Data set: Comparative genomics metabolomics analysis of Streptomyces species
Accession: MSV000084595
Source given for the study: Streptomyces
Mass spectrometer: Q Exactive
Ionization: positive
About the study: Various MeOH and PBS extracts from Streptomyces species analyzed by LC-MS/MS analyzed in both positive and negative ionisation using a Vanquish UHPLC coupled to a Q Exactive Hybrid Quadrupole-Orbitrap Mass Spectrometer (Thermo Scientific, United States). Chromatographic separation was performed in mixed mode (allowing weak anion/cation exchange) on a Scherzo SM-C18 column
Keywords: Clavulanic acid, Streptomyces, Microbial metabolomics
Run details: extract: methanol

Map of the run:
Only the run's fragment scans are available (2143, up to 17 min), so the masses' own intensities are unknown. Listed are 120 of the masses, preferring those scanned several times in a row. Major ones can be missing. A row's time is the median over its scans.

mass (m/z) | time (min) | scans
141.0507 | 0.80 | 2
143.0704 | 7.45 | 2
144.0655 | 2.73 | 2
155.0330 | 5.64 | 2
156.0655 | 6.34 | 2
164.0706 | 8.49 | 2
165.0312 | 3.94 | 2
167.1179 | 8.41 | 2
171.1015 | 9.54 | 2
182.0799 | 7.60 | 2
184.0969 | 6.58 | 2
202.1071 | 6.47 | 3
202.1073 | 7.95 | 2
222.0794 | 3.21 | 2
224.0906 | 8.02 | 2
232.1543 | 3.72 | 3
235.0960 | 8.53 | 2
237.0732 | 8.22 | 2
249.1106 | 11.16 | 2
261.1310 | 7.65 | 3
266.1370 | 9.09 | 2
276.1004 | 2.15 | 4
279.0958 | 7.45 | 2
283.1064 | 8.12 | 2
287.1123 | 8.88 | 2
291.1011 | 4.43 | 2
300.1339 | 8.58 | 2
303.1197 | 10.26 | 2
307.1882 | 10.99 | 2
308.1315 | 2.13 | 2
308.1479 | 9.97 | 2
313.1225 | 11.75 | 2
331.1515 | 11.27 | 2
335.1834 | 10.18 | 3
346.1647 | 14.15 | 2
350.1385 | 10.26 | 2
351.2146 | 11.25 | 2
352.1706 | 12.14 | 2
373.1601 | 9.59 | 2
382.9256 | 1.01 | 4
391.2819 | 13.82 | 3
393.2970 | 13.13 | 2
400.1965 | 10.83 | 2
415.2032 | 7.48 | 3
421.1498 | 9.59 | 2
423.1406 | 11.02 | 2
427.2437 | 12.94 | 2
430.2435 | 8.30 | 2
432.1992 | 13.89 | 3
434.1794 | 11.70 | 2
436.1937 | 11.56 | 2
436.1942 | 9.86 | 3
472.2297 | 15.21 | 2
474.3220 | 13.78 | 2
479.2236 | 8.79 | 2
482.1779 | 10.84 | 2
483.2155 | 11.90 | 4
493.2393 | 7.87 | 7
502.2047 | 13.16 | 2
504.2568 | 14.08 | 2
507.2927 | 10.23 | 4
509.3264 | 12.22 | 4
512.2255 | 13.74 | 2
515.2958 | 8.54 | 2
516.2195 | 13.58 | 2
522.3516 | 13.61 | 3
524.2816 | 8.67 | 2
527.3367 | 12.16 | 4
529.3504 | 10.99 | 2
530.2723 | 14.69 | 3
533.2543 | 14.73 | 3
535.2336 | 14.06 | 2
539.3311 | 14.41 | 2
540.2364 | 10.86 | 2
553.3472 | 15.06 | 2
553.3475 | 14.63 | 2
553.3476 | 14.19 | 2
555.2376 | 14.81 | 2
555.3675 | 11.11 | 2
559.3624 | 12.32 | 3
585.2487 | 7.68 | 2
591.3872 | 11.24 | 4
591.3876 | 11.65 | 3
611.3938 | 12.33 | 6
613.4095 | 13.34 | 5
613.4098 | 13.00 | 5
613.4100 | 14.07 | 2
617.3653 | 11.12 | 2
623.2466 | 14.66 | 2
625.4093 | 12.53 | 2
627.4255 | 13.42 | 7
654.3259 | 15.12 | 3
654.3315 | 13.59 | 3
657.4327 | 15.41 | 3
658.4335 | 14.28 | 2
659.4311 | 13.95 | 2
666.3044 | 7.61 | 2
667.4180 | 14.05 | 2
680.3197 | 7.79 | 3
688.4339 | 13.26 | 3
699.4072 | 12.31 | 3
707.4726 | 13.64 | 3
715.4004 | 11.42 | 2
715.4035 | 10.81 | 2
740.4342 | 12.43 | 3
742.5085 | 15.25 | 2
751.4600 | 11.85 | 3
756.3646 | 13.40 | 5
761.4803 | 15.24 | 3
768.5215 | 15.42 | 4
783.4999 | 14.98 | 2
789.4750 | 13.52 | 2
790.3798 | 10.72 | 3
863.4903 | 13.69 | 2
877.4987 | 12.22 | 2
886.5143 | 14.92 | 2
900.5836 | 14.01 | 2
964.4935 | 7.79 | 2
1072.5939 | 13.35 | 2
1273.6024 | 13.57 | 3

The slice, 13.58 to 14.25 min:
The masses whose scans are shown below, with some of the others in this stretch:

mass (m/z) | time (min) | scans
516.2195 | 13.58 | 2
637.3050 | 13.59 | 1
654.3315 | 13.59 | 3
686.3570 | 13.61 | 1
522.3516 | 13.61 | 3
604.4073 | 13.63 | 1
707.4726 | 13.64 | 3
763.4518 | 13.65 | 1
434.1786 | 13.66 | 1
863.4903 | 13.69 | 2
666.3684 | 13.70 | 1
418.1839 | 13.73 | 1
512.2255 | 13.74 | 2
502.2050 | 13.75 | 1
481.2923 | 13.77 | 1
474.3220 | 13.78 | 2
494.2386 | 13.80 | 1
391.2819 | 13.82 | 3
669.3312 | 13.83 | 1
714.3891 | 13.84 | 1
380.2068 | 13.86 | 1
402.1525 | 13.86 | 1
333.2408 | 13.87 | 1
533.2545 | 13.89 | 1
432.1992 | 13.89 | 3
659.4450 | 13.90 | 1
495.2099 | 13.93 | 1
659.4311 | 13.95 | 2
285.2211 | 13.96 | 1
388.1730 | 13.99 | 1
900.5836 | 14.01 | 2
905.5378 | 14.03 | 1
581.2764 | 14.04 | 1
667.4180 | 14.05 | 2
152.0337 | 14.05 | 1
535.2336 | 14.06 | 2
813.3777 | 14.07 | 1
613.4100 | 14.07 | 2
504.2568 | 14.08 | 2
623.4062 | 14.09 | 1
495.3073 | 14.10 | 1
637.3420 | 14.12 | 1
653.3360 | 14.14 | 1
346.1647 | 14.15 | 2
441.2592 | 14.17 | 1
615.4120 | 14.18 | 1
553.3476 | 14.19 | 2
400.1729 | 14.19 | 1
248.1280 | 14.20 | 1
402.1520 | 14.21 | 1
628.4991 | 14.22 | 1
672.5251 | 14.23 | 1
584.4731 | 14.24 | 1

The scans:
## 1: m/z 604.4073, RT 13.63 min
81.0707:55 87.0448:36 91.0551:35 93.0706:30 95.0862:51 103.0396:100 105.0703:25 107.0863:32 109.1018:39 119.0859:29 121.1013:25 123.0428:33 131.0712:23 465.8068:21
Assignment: Low-mass fragments fit 131.0712 C6H11O3+, 121.1013 C9H13+, 119.0859 C9H11+, 109.1018 C8H13+, 107.0863 C8H11+, 105.0703 C8H9+, 103.0396 C4H7O3+, 95.0862 C7H11+, 93.0706 C7H9+, 91.0551 C7H7+, 87.0448 C4H7O2+. Commonly read as 91.0551 (benzyl or tropylium), though other structures fit.

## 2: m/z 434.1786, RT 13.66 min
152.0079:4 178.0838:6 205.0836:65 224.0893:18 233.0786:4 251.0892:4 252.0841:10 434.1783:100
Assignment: Ion formula probably C20H29NNaO8+. This ion alone may not settle the call. (p = 0.73).
Peak assignments:
- 178.0838 C8H13NNaO2+
- 205.0836 C10H14NaO3+
- 224.0893 C9H15NNaO4+
- 233.0786 C11H14NaO4+
- 251.0892 C11H16NaO5+
- 252.0841 C10H15NNaO5+
- 434.1783 C20H29NNaO8+ precursor

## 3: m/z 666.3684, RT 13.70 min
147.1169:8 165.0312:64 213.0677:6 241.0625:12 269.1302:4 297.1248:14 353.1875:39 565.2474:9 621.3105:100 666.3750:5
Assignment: Mass differences fit C2H7N to 621.3105. Low-mass fragments fit 147.1169 C11H15+. Tentative formulas, best first: C35H58NO7P2+ 0.29.

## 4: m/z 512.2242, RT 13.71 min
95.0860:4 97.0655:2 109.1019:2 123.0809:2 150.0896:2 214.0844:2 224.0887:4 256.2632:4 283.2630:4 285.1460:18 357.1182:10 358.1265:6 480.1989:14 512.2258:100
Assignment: Likely formula C26H35NO8 ([M+Na]+, ion C26H35NNaO8+). (p = 0.85).
Peak assignments:
- 95.0860 C7H11+
- 97.0655 C6H9O+
- 109.1019 C8H13+
- 123.0809 C8H11O+
- 150.0896 C7H13NNaO+
- 214.0844 C11H13NNaO2+
- 285.1460 C16H22NaO3+
- 357.1182 C17H20NNaO6+•
- 358.1265 C17H21NNaO6+
- 480.1989 C25H31NNaO7+
- 512.2258 C26H35NNaO8+ precursor

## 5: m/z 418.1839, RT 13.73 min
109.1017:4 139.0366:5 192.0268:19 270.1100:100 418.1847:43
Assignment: Likely formula C20H29NO7 ([M+Na]+, ion C20H29NNaO7+). (p = 0.87).
Peak assignments:
- 109.1017 C8H13+
- 139.0366 C5H8NaO3+
- 192.0268 C7H7NNaO4+
- 270.1100 C14H17NNaO3+
- 418.1847 C20H29NNaO7+ precursor

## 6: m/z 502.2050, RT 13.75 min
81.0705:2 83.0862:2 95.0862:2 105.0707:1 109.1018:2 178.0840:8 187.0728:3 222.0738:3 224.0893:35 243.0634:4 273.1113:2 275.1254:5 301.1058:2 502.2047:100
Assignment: Likely formula C24H33NO9 ([M+Na]+, ion C24H33NNaO9+). This ion alone may not settle the call. (p = 0.83).
Peak assignments:
- 81.0705 C6H9+
- 83.0862 C6H11+
- 95.0862 C7H11+
- 105.0707 C8H9+
- 109.1018 C8H13+
- 178.0840 C8H13NNaO2+
- 187.0728 C10H12NaO2+
- 222.0738 C9H13NNaO4+
- 224.0893 C9H15NNaO4+
- 243.0634 C12H12NaO4+
- 273.1113 C14H18NaO4+
- 275.1254 C14H20NaO4+
- 301.1058 C15H18NaO5+
- 502.2047 C24H33NNaO9+ precursor

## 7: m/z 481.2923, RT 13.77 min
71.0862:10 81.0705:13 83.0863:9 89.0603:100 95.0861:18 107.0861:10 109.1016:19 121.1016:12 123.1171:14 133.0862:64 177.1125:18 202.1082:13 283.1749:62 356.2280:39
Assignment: Low-mass fragments fit 133.0862 C6H13O3+, 123.1171 C9H15+, 121.1016 C9H13+, 109.1016 C8H13+, 107.0861 C8H11+, 95.0861 C7H11+, 89.0603 C4H9O2+, 83.0863 C6H11+, 81.0705 C6H9+, 71.0862 C5H11+. Commonly read as 133.0862 (polyethylene glycol unit), 89.0603 (polyethylene glycol unit), though other structures fit.

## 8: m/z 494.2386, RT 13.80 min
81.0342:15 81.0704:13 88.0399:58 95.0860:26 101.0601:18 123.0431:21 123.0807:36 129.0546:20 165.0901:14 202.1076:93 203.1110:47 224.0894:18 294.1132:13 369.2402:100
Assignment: Ion formula probably C25H36NO9+. This spectrum alone may not be enough to confirm it. (p = 0.73).
Peak assignments:
- 81.0342 C5H5O+
- 81.0704 C6H9+
- 95.0860 C7H11+
- 101.0601 C5H9O2+
- 123.0807 C8H11O+
- 129.0546 C6H9O3+
- 202.1076 C9H16NO4+

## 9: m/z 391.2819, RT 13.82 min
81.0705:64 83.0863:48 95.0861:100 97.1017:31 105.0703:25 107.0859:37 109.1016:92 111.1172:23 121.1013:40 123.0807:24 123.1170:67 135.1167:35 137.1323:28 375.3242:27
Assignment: Low-mass fragments fit 137.1323 C10H17+, 135.1167 C10H15+, 123.1170 C9H15+, 123.0807 C8H11O+, 121.1013 C9H13+, 111.1172 C8H15+, 109.1016 C8H13+, 107.0859 C8H11+, 105.0703 C8H9+, 97.1017 C7H13+, 95.0861 C7H11+, 83.0863 C6H11+, 81.0705 C6H9+.

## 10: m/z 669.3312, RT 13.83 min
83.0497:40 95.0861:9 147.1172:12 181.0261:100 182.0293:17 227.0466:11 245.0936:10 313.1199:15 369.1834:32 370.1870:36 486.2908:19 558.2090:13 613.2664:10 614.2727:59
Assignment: Low-mass fragments fit 147.1172 C11H15+, 95.0861 C7H11+, 83.0497 C5H7O+.

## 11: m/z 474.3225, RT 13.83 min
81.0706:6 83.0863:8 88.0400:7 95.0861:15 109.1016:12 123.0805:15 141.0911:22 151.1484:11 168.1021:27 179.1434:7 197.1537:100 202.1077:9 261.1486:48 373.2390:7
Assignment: Ion formula probably C28H44NO5+. (p = 0.63).
Peak assignments:
- 81.0706 C6H9+
- 83.0863 C6H11+
- 95.0861 C7H11+
- 109.1016 C8H13+
- 123.0805 C8H11O+
- 141.0911 C8H13O2+
- 151.1484 C11H19+
- 168.1021 C9H14NO2+
- 179.1434 C12H19O+
- 197.1537 C12H21O2+
- 202.1077 C9H16NO4+
- 261.1486 C16H21O3+
- 373.2390 C23H33O4+

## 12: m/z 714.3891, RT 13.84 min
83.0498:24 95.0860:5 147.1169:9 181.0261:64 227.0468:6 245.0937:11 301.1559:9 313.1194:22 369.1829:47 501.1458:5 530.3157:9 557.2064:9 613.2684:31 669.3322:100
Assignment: Mass differences fit C2H7N to 669.3322. Low-mass fragments fit 147.1169 C11H15+, 95.0860 C7H11+, 83.0498 C5H7O+.

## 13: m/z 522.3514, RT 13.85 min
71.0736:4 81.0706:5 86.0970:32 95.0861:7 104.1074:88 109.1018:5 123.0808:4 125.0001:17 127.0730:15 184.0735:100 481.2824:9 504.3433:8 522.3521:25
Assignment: Low-mass fragments fit 109.1018 C8H13+, 104.1074 C5H14NO+, 95.0861 C7H11+, 86.0970 C5H12N+, 81.0706 C6H9+. Commonly read as 104.1074 (choline), though other structures fit. Tentative formulas, best first: C26H49N3NaO6+ 0.20.

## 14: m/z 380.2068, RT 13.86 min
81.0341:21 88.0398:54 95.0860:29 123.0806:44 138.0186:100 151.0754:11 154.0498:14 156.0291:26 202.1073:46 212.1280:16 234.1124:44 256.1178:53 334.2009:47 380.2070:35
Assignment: Likely formula C20H29NO6 ([M+H]+, ion C20H30NO6+). (p = 0.95).
Chance of each structure for C20H29NO6 [M+H]+:
- Homoharzianic acid, CCCC=CC=CC(O)=C1C(=O)C(CC(O)(C(=O)O)C(C)CC)N(C)C1=O 0.23
- other 0.77
Peak assignments:
- 81.0341 C5H5O+
- 88.0398 C3H6NO2+
- 95.0860 C7H11+
- 123.0806 C8H11O+
- 138.0186 C6H4NO3+
- 151.0754 C9H11O2+
- 154.0498 C7H8NO3+
- 156.0291 C6H6NO4+
- 202.1073 C9H16NO4+
- 212.1280 C11H18NO3+
- 234.1124 C13H16NO3+
- 256.1178 C12H18NO5+
- 334.2009 C19H28NO4+
- 380.2070 C20H30NO6+ precursor

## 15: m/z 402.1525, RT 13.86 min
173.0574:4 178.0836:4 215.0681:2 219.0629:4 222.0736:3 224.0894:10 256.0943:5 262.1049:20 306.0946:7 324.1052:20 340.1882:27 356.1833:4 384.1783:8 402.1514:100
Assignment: Likely formula C19H25NO7 ([M+Na]+, ion C19H25NNaO7+). This ion alone may not settle the call. (p = 0.81).
Peak assignments:
- 173.0574 C9H10NaO2+
- 178.0836 C8H13NNaO2+
- 215.0681 C11H12NaO3+
- 219.0629 C10H12NaO4+
- 222.0736 C9H13NNaO4+
- 224.0894 C9H15NNaO4+
- 256.0943 C13H15NNaO3+
- 262.1049 C12H17NNaO4+
- 306.0946 C13H17NNaO6+
- 324.1052 C13H19NNaO7+
- 402.1514 C19H25NNaO7+ precursor

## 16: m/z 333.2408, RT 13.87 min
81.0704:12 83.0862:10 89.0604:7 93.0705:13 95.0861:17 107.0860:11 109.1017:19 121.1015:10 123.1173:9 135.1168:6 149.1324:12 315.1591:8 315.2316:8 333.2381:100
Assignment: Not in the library, but it fragments like FA 18:4 offset by +56.0262 = +C3H4O. Likely C21H32O3, observed as [M+H]+. The link is tentative.
Peak assignments:
- 81.0704 C6H9+
- 83.0862 C6H11+
- 93.0705 C7H9+
- 95.0861 C7H11+
- 107.0860 C8H11+
- 109.1017 C8H13+
- 121.1015 C9H13+
- 123.1173 C9H15+
- 135.1168 C10H15+
- 149.1324 C11H17+
- 315.2316 C21H31O2+

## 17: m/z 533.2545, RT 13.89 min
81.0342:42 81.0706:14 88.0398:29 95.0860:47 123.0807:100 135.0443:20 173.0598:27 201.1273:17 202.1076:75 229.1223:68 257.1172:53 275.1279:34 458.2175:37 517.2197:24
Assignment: Low-mass fragments fit 123.0807 C8H11O+, 95.0860 C7H11+, 88.0398 C3H6NO2+, 81.0706 C6H9+, 81.0342 C5H5O+. Tentative formulas, best first: C20H41N2O14+ 0.36.

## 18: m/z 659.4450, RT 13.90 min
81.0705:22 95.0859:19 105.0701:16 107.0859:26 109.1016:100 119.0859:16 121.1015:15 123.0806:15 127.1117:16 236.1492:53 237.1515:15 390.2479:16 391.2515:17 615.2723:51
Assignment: Low-mass fragments fit 123.0806 C8H11O+, 121.1015 C9H13+, 119.0859 C9H11+, 109.1016 C8H13+, 107.0859 C8H11+, 105.0701 C8H9+, 95.0859 C7H11+, 81.0705 C6H9+.

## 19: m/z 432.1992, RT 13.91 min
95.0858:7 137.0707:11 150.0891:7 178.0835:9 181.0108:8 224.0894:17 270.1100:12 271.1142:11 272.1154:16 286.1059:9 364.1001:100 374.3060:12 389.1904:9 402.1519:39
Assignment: Low-mass fragments fit 95.0858 C7H11+.

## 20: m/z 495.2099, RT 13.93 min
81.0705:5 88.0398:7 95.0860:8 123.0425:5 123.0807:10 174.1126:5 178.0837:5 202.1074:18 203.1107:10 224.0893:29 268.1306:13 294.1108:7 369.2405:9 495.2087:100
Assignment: Low-mass fragments fit 123.0807 C8H11O+, 95.0860 C7H11+, 88.0398 C3H6NO2+, 81.0705 C6H9+.

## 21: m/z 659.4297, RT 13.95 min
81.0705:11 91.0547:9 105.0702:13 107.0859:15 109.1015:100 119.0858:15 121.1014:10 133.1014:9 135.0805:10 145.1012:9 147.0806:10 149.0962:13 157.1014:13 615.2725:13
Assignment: Neutral formula C42H58O6 ([M+H]+); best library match Fucoxanthin, SMILES CC(=O)OC1CC(C)(C)C(=C=CC(C)=CC=CC(C)=CC=CC=C(C)C=CC=C(C)C(=O)CC23OC2(C)CC(O)CC3(C)C)C(C)(O)C1.
Peak assignments:
- 81.0705 C6H9+
- 91.0547 C7H7+
- 105.0702 C8H9+
- 107.0859 C8H11+
- 109.1015 C8H13+
- 119.0858 C9H11+
- 121.1014 C9H13+
- 133.1014 C10H13+
- 135.0805 C9H11O+
- 145.1012 C11H13+
- 147.0806 C10H11O+
- 149.0962 C10H13O+
- 157.1014 C12H13+

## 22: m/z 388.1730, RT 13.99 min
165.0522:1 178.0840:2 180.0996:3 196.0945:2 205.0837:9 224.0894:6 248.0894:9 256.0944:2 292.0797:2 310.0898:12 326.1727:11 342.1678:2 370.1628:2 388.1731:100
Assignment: Likely formula C19H27NO6 ([M+Na]+, ion C19H27NNaO6+). (p = 0.93).
Chance of each structure for C19H27NO6 [M+Na]+:
- Harzianic acid, CCCC=CC=CC(O)=C1C(=O)C(CC(O)(C(=O)O)C(C)C)N(C)C1=O 0.44
- CCCC=CC=CC(O)=C1C(=O)NC(CC(O)(C(=O)O)C(C)CC)C1=O (in silico) 0.03
- other 0.53
Peak assignments:
- 165.0522 C7H10NaO3+
- 178.0840 C8H13NNaO2+
- 180.0996 C8H15NNaO2+
- 196.0945 C8H15NNaO3+
- 205.0837 C10H14NaO3+
- 224.0894 C9H15NNaO4+
- 248.0894 C11H15NNaO4+
- 256.0944 C13H15NNaO3+
- 292.0797 C12H15NNaO6+
- 326.1727 C18H25NNaO3+
- 342.1678 C18H25NNaO4+
- 370.1628 C19H25NNaO5+
- 388.1731 C19H27NNaO6+ precursor

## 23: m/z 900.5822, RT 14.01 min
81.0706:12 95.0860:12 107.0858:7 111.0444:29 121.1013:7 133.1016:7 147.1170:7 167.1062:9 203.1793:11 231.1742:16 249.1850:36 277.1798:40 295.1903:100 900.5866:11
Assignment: Ion formula probably C51H82NO12+. (p = 0.65).
Peak assignments:
- 81.0706 C6H9+
- 95.0860 C7H11+
- 107.0858 C8H11+
- 111.0444 C6H7O2+
- 121.1013 C9H13+
- 133.1016 C10H13+
- 147.1170 C11H15+
- 167.1062 C10H15O2+
- 203.1793 C15H23+
- 231.1742 C16H23O+
- 249.1850 C16H25O2+
- 277.1798 C17H25O3+
- 295.1903 C17H27O4+
- 900.5866 C51H82NO12+ precursor

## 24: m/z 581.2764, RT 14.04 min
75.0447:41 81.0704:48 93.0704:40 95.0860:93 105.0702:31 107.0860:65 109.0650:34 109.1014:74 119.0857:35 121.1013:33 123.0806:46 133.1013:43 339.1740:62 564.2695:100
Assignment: Low-mass fragments fit 133.1013 C10H13+, 123.0806 C8H11O+, 121.1013 C9H13+, 119.0857 C9H11+, 109.1014 C8H13+, 109.0650 C7H9O+, 107.0860 C8H11+, 105.0702 C8H9+, 95.0860 C7H11+, 93.0704 C7H9+, 81.0704 C6H9+, 75.0447 C3H7O2+.

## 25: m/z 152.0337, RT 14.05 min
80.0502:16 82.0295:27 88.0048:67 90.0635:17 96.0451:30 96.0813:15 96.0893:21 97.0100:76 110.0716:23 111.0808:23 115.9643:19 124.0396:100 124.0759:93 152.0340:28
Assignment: Ion formula probably C7H6NO3+. This spectrum alone may not be enough to confirm it.

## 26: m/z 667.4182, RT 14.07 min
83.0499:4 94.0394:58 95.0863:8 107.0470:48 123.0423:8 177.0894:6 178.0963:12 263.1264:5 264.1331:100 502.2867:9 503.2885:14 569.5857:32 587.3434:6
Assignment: Ion formula probably C38H60NaO8+. This scan alone may not settle the call. (p = 0.72).
Peak assignments:
- 83.0499 C5H7O+
- 95.0863 C7H11+
- 107.0470 C5H8NaO+
- 123.0423 C5H8NaO2+
- 177.0894 C9H14NaO2+
- 263.1264 C13H20NaO4+

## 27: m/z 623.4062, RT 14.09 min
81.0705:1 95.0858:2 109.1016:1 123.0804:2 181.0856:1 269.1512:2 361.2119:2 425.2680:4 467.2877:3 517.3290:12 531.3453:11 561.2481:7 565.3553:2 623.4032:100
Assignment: Low-mass fragments fit 109.1016 C8H13+, 95.0858 C7H11+, 81.0705 C6H9+.

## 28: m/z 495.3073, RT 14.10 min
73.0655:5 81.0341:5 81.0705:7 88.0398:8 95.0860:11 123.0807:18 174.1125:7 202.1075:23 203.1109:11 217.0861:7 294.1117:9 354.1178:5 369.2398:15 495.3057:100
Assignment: Low-mass fragments fit 123.0807 C8H11O+, 95.0860 C7H11+, 88.0398 C3H6NO2+, 81.0705 C6H9+, 81.0341 C5H5O+, 73.0655 C4H9O+.

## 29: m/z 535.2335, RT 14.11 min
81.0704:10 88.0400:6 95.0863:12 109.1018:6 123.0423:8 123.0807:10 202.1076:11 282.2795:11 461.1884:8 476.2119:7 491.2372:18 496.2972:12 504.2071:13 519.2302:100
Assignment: Low-mass fragments fit 123.0807 C8H11O+, 109.1018 C8H13+, 95.0863 C7H11+, 88.0400 C3H6NO2+, 81.0704 C6H9+.

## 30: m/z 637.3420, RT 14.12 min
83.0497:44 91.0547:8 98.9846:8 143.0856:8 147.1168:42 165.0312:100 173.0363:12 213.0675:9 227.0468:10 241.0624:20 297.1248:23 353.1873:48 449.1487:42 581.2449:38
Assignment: Low-mass fragments fit 147.1168 C11H15+, 143.0856 C11H11+, 91.0547 C7H7+, 83.0497 C5H7O+.

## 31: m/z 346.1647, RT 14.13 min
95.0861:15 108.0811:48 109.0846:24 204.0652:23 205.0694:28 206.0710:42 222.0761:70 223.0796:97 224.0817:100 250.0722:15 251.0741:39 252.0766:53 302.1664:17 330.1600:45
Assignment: Ion formula probably C19H24NO5+. This ion alone may not settle the call.

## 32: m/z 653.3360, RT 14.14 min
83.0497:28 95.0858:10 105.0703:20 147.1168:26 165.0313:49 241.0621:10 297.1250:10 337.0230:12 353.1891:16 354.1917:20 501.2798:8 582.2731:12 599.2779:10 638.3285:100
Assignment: Low-mass fragments fit 147.1168 C11H15+, 105.0703 C8H9+, 95.0858 C7H11+, 83.0497 C5H7O+.

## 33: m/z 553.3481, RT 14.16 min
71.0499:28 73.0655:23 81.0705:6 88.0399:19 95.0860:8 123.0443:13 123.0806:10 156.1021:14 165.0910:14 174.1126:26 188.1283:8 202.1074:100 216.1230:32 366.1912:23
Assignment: Tentative formulas, best first: C29H49N2O8+ 0.57. Assuming C29H49N2O8+: fragment formulas: 366.1912 C19H28NO6+, 216.1230 C10H18NO4+, 202.1074 C9H16NO4+, 188.1283 C9H18NO3+, 174.1126 C8H16NO3+, 165.0910 C10H13O2+, 156.1021 C8H14NO2+, 123.0806 C8H11O+, 123.0443 C7H7O2+, 95.0860 C7H11+, 88.0399 C3H6NO2+, 81.0705 C6H9+, 73.0655 C4H9O+, 71.0499 C4H7O+.

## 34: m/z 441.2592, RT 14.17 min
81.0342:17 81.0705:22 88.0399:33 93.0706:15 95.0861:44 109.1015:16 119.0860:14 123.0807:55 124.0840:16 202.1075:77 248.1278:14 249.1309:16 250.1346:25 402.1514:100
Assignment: Low-mass fragments fit 123.0807 C8H11O+, 119.0860 C9H11+, 109.1015 C8H13+, 95.0861 C7H11+, 93.0706 C7H9+, 88.0399 C3H6NO2+, 81.0705 C6H9+, 81.0342 C5H5O+.

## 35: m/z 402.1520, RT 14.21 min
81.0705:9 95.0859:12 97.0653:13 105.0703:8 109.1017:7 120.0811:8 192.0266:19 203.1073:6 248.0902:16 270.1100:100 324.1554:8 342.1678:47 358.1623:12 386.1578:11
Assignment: Likely formula C19H25NO7 ([M+Na]+, ion C19H25NNaO7+). This ion alone may not settle the call. (p = 0.79).
Peak assignments:
- 81.0705 C6H9+
- 95.0859 C7H11+
- 97.0653 C6H9O+
- 105.0703 C8H9+
- 109.1017 C8H13+
- 120.0811 C8H10N+
- 192.0266 C7H7NNaO4+
- 203.1073 C13H15O2+
- 248.0902 C11H15NNaO4+
- 270.1100 C14H17NNaO3+
- 358.1623 C18H25NNaO5+

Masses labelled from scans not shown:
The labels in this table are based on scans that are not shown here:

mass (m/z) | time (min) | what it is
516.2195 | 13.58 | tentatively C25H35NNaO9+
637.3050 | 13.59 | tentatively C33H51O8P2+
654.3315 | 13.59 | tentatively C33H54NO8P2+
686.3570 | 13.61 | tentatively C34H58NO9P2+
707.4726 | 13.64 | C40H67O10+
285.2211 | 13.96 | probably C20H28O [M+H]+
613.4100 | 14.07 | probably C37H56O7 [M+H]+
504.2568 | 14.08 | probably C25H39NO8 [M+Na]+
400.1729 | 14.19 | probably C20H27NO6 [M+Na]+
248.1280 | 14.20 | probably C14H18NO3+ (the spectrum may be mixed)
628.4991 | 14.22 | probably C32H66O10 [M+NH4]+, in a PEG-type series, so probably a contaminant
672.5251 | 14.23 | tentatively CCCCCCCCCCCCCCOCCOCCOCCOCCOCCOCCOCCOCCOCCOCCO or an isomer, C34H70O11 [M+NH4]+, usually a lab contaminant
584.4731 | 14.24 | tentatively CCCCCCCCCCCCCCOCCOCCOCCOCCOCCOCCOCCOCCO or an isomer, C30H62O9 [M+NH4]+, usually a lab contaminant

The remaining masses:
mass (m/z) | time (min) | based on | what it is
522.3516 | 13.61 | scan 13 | unlabelled
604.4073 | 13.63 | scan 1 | unlabelled
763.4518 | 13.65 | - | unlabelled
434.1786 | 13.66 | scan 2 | tentatively C20H29NNaO8+
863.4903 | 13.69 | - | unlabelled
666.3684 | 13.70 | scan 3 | unlabelled
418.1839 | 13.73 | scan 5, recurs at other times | probably C20H29NO7 [M+Na]+ (perhaps background, or a peak's tail)
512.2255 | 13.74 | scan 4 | probably C26H35NO8 [M+Na]+
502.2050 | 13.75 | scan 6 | probably C24H33NO9 [M+Na]+
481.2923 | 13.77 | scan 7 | unlabelled
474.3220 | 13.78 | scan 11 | tentatively C28H44NO5+
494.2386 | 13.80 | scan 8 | tentatively C25H36NO9+
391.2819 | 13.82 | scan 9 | unlabelled
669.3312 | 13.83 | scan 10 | unlabelled
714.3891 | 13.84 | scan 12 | unlabelled
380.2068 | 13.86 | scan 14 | probably C20H29NO6 [M+H]+
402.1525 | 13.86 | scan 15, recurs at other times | probably C19H25NO7 [M+Na]+ (perhaps background, or a peak's tail)
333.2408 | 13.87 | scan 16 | probably C21H32O3 [M+H]+
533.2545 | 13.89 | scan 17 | unlabelled
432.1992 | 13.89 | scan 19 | unlabelled
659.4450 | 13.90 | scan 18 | unlabelled
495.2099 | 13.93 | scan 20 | unlabelled
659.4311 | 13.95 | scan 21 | putatively Fucoxanthin, C42H58O6 [M+H]+
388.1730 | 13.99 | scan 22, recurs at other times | probably C19H27NO6 [M+Na]+ (perhaps background, or a peak's tail)
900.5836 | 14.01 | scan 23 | tentatively C51H82NO12+
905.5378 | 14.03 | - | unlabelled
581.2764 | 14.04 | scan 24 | unlabelled
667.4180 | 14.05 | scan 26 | tentatively C38H60NaO8+
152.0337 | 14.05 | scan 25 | tentatively C7H6NO3+
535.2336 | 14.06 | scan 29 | unlabelled
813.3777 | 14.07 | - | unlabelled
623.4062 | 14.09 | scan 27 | unlabelled
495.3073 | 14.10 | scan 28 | unlabelled
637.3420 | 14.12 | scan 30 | unlabelled
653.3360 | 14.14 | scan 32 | unlabelled
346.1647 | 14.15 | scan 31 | tentatively C19H24NO5+
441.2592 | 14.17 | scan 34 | unlabelled
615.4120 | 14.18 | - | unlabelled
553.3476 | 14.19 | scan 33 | unlabelled
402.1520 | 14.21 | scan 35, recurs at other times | probably C19H25NO7 [M+Na]+ (perhaps background, or a peak's tail)